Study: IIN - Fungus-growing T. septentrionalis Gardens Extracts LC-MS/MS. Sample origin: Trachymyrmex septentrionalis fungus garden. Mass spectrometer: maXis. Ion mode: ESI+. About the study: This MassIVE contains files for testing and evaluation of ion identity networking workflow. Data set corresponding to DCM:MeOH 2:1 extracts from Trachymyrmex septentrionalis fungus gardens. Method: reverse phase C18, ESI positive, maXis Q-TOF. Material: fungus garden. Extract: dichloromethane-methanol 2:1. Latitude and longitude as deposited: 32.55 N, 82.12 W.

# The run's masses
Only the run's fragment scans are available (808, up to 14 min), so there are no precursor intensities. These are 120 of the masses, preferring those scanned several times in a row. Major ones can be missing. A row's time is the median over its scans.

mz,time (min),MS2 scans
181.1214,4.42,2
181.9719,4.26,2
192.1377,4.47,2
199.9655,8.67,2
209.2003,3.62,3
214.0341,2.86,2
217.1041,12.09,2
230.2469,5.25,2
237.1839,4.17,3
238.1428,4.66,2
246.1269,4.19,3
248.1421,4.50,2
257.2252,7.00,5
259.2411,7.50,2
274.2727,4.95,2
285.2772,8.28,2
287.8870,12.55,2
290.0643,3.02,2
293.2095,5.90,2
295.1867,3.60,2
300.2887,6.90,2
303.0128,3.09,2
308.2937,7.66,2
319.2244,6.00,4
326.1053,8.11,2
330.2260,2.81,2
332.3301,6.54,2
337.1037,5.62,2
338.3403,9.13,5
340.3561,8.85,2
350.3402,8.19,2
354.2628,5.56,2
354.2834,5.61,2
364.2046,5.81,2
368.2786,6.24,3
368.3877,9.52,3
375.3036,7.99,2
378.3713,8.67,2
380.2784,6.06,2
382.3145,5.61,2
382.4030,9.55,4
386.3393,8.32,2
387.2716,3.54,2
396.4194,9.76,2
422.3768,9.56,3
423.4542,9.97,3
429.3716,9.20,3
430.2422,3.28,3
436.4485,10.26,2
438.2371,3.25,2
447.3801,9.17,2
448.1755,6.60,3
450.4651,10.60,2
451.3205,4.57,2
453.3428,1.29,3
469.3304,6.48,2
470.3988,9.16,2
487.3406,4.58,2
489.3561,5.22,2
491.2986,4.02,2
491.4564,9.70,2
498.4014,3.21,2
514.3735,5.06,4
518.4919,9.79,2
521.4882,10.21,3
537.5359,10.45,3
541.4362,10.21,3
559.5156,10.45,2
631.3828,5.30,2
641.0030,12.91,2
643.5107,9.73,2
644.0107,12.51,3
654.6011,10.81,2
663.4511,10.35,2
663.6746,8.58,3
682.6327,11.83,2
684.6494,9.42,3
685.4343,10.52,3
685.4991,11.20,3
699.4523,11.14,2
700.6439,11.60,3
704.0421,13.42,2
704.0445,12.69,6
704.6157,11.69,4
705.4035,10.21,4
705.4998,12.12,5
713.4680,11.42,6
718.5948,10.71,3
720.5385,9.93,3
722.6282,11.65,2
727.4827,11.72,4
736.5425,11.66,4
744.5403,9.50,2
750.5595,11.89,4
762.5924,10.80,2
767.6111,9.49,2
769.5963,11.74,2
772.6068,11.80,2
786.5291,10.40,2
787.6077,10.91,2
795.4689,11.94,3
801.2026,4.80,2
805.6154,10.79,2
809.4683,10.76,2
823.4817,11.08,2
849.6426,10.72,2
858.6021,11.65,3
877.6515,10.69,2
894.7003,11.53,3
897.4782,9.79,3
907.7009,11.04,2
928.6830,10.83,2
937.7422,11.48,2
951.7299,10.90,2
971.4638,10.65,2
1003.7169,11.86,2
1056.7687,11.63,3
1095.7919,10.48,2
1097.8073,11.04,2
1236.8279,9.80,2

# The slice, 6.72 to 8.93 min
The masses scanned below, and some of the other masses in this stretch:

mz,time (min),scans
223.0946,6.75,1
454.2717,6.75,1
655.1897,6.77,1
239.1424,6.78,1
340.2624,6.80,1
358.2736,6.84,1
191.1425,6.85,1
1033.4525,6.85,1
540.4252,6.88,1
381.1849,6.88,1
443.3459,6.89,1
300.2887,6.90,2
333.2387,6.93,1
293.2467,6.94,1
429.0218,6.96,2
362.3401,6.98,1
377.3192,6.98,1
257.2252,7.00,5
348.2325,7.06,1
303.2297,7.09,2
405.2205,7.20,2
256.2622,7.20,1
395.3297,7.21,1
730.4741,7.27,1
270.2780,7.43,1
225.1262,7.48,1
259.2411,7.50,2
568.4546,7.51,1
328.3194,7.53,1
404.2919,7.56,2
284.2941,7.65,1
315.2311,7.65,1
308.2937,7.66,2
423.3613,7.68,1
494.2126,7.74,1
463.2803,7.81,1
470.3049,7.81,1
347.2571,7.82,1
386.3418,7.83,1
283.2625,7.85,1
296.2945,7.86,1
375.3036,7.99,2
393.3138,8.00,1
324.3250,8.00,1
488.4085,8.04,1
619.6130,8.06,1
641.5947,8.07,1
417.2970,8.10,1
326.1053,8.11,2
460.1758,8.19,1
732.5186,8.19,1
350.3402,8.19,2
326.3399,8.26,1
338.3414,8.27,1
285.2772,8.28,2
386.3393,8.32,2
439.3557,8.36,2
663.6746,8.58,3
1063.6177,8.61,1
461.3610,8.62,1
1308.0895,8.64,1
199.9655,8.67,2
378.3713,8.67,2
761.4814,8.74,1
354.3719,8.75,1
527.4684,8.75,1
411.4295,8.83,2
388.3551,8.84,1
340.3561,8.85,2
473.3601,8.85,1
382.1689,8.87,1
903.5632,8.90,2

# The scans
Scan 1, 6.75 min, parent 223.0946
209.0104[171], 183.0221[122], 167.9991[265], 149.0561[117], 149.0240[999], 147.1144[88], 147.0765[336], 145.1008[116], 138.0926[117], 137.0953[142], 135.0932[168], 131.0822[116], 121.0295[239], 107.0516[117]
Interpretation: Ion formula C12H15O4+; adduct and structure open. This scan alone may not settle the call. Much of the strong signal is not assigned to this ion.

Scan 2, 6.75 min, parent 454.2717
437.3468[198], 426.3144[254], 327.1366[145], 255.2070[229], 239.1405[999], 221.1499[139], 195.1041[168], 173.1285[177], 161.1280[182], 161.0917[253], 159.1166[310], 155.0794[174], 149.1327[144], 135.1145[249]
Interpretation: Small ions: 159.1166 C12H15+, 149.1327 C11H17+. Formula: undetermined. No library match.

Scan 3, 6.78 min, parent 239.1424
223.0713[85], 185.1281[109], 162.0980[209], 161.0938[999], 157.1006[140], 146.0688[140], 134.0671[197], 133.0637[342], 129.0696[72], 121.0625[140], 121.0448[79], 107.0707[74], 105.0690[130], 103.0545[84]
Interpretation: Tentative composition C17H19O+. This scan alone may not settle the call. Much of the strong signal is not assigned to this ion.

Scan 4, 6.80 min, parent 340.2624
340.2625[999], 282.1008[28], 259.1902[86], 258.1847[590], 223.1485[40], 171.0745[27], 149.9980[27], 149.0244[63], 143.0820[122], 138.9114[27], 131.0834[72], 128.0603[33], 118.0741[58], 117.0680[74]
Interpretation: Tentative composition C23H34NO+. Estimated probability 0.54.
Peak formulas, by exact mass:
  223.1485: C17H19+
  258.1847: C17H24NO+
  340.2625: C23H34NO+ precursor

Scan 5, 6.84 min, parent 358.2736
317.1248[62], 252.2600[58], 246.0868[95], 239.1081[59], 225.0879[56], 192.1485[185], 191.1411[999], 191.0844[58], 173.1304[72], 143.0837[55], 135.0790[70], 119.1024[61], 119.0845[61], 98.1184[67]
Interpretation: Tentative composition C23H36NO2+. Much of the strong signal is not assigned to this ion.

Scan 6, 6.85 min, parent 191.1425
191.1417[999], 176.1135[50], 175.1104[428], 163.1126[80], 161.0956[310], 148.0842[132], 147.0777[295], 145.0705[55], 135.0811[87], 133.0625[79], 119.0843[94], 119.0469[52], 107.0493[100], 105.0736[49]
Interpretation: C13H19O+; most likely C13H18O as [M+H]+. No structure assigned. This scan alone may not settle the call. Estimated probability 0.75.
Peak formulas, by exact mass:
  107.0493: C7H7O+
  119.0843: C9H11+
  135.0811: C9H11O+
  161.0956: C11H13O+
  163.1126: C11H15O+
  175.1104: C12H15O+
  191.1417: C13H19O+ precursor

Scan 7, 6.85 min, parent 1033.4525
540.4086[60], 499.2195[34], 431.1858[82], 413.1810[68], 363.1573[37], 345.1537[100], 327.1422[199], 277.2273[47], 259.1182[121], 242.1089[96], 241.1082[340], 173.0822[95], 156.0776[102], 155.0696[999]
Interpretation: Tentative composition C48H73O24+. Estimated probability 0.54.
Peak formulas, by exact mass:
  155.0696: C8H11O3+
  173.0822: C8H13O4+
  241.1082: C12H17O5+
  259.1182: C12H19O6+
  327.1422: C16H23O7+
  345.1537: C16H25O8+
  413.1810: C20H29O9+
  431.1858: C27H27O5+
Chance of each structure for C48H72O24 [M+H]+:
  CCOC1C2OC3COC1C3OC1OC3COC(C3OC3OC4COC(C4OC4OC5COC(C5OC5OC6COC(C6OC6OC7COC(C7O2)C6OCC)C5OCC)C4OCC)C3OCC)C1OCC, p=0.13
  CC(=O)C1OC2OC3C(C(C)=O)OC(OC4C(C(C)=O)OC(OC5C(C(C)=O)OC(OC6C(C(C)=O)OC(OC7C(C(C)=O)OC(OC1C(O)C2C)C(C)C7O)C(C)C6O)C(C)C5O)C(C)C4O)C(C)C3O, p=0.10
  something else, p=0.77

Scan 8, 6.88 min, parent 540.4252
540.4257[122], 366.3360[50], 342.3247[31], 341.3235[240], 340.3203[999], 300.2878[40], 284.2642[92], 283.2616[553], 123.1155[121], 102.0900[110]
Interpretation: C31H58NO6+; most likely C31H57NO6 as [M+H]+. No structure assigned. Estimated probability 0.81. Likely class: Fatty Acyls.
Peak formulas, by exact mass:
  102.0900: C5H12NO+
  123.1155: C9H15+
  283.2616: C18H35O2+
  300.2878: C18H38NO2+
  340.3203: C21H42NO2+
  366.3360: C23H44NO2+
  540.4257: C31H58NO6+ precursor
Chance of each structure for C31H57NO6 [M+H]+:
  CCCCCCCCCCCCCCCC(=O)OCCN1C(C)(C)CC(OC(=O)CCC(=O)O)CC1(C)C (in silico), p=0.23
  something else, p=0.77

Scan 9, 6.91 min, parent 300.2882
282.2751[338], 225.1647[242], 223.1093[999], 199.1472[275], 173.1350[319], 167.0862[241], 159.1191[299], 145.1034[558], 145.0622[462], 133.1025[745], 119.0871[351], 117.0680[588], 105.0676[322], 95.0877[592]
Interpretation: Tentative composition C18H38NO2+. Much of the strong signal is not assigned to this ion.

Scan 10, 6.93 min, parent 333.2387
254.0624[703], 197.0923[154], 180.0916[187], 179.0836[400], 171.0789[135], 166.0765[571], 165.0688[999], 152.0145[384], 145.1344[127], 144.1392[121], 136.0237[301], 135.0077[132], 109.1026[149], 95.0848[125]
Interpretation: Small ions: 145.1344 C7H17N2O+, 144.1392 C8H18NO+. Formula: undetermined. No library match.

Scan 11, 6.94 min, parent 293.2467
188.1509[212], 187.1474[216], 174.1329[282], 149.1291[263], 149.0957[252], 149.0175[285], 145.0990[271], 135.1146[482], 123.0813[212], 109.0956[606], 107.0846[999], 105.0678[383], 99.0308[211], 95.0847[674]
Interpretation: Ion formula C19H33O2+; adduct and structure open. Much of the strong signal is not assigned to this ion.

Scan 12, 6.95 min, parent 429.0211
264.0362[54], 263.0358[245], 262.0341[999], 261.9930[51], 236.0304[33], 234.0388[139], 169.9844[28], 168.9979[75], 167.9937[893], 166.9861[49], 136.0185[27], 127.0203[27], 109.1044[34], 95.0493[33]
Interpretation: Formula candidates: C10H15N4O11P2+ 0.28. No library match.

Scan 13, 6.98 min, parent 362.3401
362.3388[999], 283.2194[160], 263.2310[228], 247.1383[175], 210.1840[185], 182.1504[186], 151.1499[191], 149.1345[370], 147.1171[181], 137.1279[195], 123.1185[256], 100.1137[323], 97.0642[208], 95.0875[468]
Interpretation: C24H44NO+; most likely C24H43NO as [M+H]+. No structure assigned. Much of the strong signal is not assigned to this ion.

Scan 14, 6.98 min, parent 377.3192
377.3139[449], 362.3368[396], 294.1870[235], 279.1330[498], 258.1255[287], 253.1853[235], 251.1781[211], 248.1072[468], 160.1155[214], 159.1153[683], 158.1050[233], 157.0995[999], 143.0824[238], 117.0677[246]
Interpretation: Tentative composition C28H41+. This scan alone may not settle the call. Much of the strong signal is not assigned to this ion.

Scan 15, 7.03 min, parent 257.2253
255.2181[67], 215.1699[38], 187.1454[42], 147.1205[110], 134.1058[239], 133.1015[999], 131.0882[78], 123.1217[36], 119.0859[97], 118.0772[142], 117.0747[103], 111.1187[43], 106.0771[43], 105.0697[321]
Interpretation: Tentative composition C19H29+. May be an in-source fragment. Estimated probability 0.77.
Peak formulas, by exact mass:
  105.0697: C8H9+
  119.0859: C9H11+
  133.1015: C10H13+

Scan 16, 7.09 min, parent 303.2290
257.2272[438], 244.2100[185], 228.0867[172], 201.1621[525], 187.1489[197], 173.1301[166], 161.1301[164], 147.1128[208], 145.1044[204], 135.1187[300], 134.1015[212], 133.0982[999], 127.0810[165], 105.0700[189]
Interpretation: Tentative composition C20H31O2+. Much of the strong signal is not assigned to this ion.

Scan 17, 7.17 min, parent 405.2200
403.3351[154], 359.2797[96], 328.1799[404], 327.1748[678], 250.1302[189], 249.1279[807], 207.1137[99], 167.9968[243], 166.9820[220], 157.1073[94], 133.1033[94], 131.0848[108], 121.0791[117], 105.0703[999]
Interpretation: Neutral losses: C6H6 to 327.1748. Small ions: 105.0703 C8H9+. Formula: undetermined. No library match.

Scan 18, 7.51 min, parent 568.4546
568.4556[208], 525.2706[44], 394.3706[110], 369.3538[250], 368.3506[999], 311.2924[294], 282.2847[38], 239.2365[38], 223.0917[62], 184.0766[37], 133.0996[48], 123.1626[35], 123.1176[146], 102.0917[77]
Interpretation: C33H62NO6+; most likely C33H61NO6 as [M+H]+. No structure assigned. Estimated probability 0.80.
Peak formulas, by exact mass:
  102.0917: C5H12NO+
  123.1176: C9H15+
  311.2924: C20H39O2+
  368.3506: C23H46NO2+
  394.3706: C25H48NO2+
  568.4556: C33H62NO6+ precursor
Chance of each structure for C33H61NO6 [M+H]+:
  CCCCCCCCCCCCCCCCCC(=O)OCCN1C(C)(C)CC(OC(=O)CCC(=O)O)CC1(C)C (in silico), p=0.21
  something else, p=0.79

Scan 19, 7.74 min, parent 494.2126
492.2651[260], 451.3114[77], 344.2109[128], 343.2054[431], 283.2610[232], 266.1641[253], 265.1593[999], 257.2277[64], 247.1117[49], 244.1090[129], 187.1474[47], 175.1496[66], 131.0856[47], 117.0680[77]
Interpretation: Formula candidates: C19H38NNaO10P+ 0.16. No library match.

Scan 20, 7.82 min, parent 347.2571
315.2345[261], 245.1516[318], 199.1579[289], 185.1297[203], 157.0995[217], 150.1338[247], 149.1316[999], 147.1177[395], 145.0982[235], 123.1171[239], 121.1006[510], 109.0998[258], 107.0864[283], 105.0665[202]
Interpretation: Ion formula C22H35O3+; adduct and structure open. Estimated probability 1.00.
Peak formulas, by exact mass:
  107.0864: C8H11+
  109.0998: C8H13+
  121.1006: C9H13+
  123.1171: C9H15+
  147.1177: C11H15+
  149.1316: C11H17+
  245.1516: C16H21O2+
Chance of each structure for C22H34O3 [M+H]+:
  Volemolide, COC12CCC3(C)C(CCC3C(C)C=CC(C)C(C)C)C1=CC(=O)O2, p=0.35
  COC(=O)C1=CC(=O)CCC2(C)C1CCC2C(C)C=CC(C)C(C)C, p=0.05
  Demethylincisterol A4, CCC(C=CC(C)C1CCC2C3=CC(=O)OC3(O)CCC21C)C(C)C, p=0.03
  something else, p=0.57

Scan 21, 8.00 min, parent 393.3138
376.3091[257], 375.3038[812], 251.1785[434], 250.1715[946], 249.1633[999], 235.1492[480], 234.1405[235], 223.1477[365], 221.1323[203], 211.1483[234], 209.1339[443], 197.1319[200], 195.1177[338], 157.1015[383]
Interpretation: Tentative composition C28H41O+. Estimated probability 0.86.
Peak formulas, by exact mass:
  157.1015: C12H13+
  195.1177: C15H15+
  197.1319: C15H17+
  209.1339: C16H17+
  211.1483: C16H19+
  221.1323: C17H17+
  223.1477: C17H19+
  235.1492: C18H19+
  249.1633: C19H21+
  251.1785: C19H23+
  375.3038: C28H39+

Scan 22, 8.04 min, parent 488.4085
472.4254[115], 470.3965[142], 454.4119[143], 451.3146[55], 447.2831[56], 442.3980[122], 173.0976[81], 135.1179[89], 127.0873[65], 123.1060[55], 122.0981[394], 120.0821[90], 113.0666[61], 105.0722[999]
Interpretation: Tentative composition C31H54NO3+. Much of the strong signal is not assigned to this ion.

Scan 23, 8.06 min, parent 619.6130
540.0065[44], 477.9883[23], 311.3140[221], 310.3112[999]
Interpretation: Ion formula C40H79N2O2+; adduct and structure open. Estimated probability 0.95.
Peak formulas, by exact mass:
  310.3112: C20H40NO+

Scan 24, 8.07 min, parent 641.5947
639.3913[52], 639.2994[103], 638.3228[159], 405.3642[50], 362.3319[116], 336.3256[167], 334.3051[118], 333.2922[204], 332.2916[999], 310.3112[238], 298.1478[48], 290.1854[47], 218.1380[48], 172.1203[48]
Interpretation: Ion formula C40H78N2NaO2+; adduct and structure open. This ion alone may not settle the call. Estimated probability 0.93.
Peak formulas, by exact mass:
  310.3112: C20H40NO+
  332.2916: C20H39NNaO+
  334.3051: C20H41NNaO+

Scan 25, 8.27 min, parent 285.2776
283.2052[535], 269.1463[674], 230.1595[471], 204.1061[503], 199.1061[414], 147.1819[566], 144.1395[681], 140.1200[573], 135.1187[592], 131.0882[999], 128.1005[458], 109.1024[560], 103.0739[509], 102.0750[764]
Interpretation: Formula: undetermined. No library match.

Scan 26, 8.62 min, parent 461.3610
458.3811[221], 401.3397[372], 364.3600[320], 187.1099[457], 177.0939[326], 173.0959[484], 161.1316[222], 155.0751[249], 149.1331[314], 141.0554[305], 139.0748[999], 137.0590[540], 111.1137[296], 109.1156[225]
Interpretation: Ion formula C29H49O4+; adduct and structure open. Much of the strong signal is not assigned to this ion.

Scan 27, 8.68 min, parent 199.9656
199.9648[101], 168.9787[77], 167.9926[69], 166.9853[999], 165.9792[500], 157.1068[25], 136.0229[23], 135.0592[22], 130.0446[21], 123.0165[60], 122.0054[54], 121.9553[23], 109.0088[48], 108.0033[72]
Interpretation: C7H6NS3+; most likely C7H5NS3 as [M+H]+. No structure assigned. Estimated probability 0.96.
Peak formulas, by exact mass:
  122.0054: C6H4NS+
  165.9792: C7H4NS2+
  167.9926: C7H6NS2+
  199.9648: C7H6NS3+ precursor
Chance of each structure for C7H5NS3 [M+H]+:
  2-(disulfanyl)-1,3-benzothiazole, SSc1nc2ccccc2s1, p=0.31
  something else, p=0.69

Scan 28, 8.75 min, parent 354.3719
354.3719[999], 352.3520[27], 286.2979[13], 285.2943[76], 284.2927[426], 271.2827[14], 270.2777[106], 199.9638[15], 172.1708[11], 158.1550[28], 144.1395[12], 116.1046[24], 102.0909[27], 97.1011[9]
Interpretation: C23H48NO+; most likely C23H47NO as [M+H]+. No structure assigned. Estimated probability 0.95.
Peak formulas, by exact mass:
  102.0909: C5H12NO+
  158.1550: C9H20NO+
  270.2777: C17H36NO+
  284.2927: C18H38NO+
  354.3719: C23H48NO+ precursor

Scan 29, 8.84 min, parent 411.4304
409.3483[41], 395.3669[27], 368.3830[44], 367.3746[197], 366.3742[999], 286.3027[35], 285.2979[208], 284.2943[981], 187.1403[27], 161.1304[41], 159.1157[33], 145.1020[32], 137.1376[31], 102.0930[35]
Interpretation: Neutral losses: C2H7N to 366.3742. Formula candidates: C26H55N2O+ 0.25. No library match.

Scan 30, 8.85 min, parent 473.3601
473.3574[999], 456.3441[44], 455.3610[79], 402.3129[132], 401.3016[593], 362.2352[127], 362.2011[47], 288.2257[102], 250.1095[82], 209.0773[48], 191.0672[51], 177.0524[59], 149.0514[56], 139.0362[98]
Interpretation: Formula: undetermined. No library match.

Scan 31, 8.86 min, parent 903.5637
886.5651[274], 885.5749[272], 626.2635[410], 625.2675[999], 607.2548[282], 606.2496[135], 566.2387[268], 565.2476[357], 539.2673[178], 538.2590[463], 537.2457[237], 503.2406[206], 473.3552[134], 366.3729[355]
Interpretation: Tentative composition C55H75N4O7+. This scan alone may not settle the call. Estimated probability 0.76.
Peak formulas, by exact mass:
  366.3729: C24H48NO+
  565.2476: C33H33N4O5+
  606.2496: C37H36NO7+
  607.2548: C35H35N4O6+
  625.2675: C35H37N4O7+
Chance of each structure for C55H74N4O7 [M+H]+:
  C=Cc1c(C)c2cc3nc(c4c5nc(cc6[nH]c(cc1[nH]2)c(C)c6CC)C(C)=C5C(=O)OC4(O)C(=O)OC)C(CCC(=O)OCC=C(C)CCCC(C)CCCC(C)CCCC(C)C)C3C, p=0.11
  C=Cc1c(C)c2cc3nc(c4c5nc(cc6[nH]c(cc1[nH]2)c(C)c6CC)C(C)=C5C1(O)OOC41C(=O)OC)C(CCC(=O)OCC=C(C)CCCC(C)CCCC(C)CCCC(C)C)C3C, p=0.04
  something else, p=0.85

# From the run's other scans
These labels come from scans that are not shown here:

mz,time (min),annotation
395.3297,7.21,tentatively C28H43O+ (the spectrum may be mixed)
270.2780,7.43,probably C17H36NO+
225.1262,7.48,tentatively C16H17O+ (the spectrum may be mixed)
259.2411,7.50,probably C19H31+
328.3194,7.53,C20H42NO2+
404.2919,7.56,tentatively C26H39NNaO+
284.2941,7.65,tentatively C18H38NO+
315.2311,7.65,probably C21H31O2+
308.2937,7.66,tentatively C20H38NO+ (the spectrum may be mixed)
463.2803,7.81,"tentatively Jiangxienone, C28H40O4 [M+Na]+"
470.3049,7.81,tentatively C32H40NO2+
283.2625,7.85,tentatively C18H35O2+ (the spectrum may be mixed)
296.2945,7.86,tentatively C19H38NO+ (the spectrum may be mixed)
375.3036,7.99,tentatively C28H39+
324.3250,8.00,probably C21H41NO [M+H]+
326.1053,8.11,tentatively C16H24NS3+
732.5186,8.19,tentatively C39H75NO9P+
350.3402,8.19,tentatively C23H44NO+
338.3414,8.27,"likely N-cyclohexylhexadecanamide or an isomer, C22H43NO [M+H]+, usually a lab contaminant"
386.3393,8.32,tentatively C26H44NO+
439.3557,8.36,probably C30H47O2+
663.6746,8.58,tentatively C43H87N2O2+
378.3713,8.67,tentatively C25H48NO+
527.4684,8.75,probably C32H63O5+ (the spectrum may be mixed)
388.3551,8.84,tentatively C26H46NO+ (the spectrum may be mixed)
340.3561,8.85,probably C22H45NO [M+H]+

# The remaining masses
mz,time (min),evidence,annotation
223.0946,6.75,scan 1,probably C12H15O4+ (the spectrum may be mixed)
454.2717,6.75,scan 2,unknown
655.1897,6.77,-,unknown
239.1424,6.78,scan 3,tentatively C17H19O+ (the spectrum may be mixed)
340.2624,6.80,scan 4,tentatively C23H34NO+
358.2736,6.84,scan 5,tentatively C23H36NO2+ (the spectrum may be mixed)
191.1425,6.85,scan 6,probably C13H18O [M+H]+
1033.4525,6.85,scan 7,tentatively C48H73O24+
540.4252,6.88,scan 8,probably C31H57NO6 [M+H]+
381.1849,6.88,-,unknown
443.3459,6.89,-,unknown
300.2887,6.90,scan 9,tentatively C18H38NO2+ (the spectrum may be mixed)
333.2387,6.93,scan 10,unknown
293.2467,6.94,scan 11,probably C19H33O2+ (the spectrum may be mixed)
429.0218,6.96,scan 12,unknown
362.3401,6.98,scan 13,probably C24H43NO [M+H]+ (the spectrum may be mixed)
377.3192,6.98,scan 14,tentatively C28H41+ (the spectrum may be mixed)
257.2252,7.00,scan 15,tentatively C19H29+
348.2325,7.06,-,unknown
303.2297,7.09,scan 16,tentatively C20H31O2+ (the spectrum may be mixed)
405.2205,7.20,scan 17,unknown
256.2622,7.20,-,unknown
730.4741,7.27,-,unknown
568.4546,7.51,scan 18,probably C33H61NO6 [M+H]+
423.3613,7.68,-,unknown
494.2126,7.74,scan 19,unknown
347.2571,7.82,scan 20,C22H35O3+
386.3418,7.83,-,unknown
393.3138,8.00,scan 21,tentatively C28H41O+
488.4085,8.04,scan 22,tentatively C31H54NO3+ (the spectrum may be mixed)
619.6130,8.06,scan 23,C40H79N2O2+
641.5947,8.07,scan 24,probably C40H78N2NaO2+
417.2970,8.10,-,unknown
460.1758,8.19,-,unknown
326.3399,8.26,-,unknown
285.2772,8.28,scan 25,unknown
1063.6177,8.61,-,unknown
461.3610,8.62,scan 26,probably C29H49O4+ (the spectrum may be mixed)
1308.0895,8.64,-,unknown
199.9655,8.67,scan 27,probably C7H5NS3 [M+H]+
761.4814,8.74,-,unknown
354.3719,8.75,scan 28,probably C23H47NO [M+H]+
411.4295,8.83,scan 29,unknown
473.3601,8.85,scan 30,unknown
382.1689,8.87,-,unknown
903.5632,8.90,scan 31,tentatively C55H75N4O7+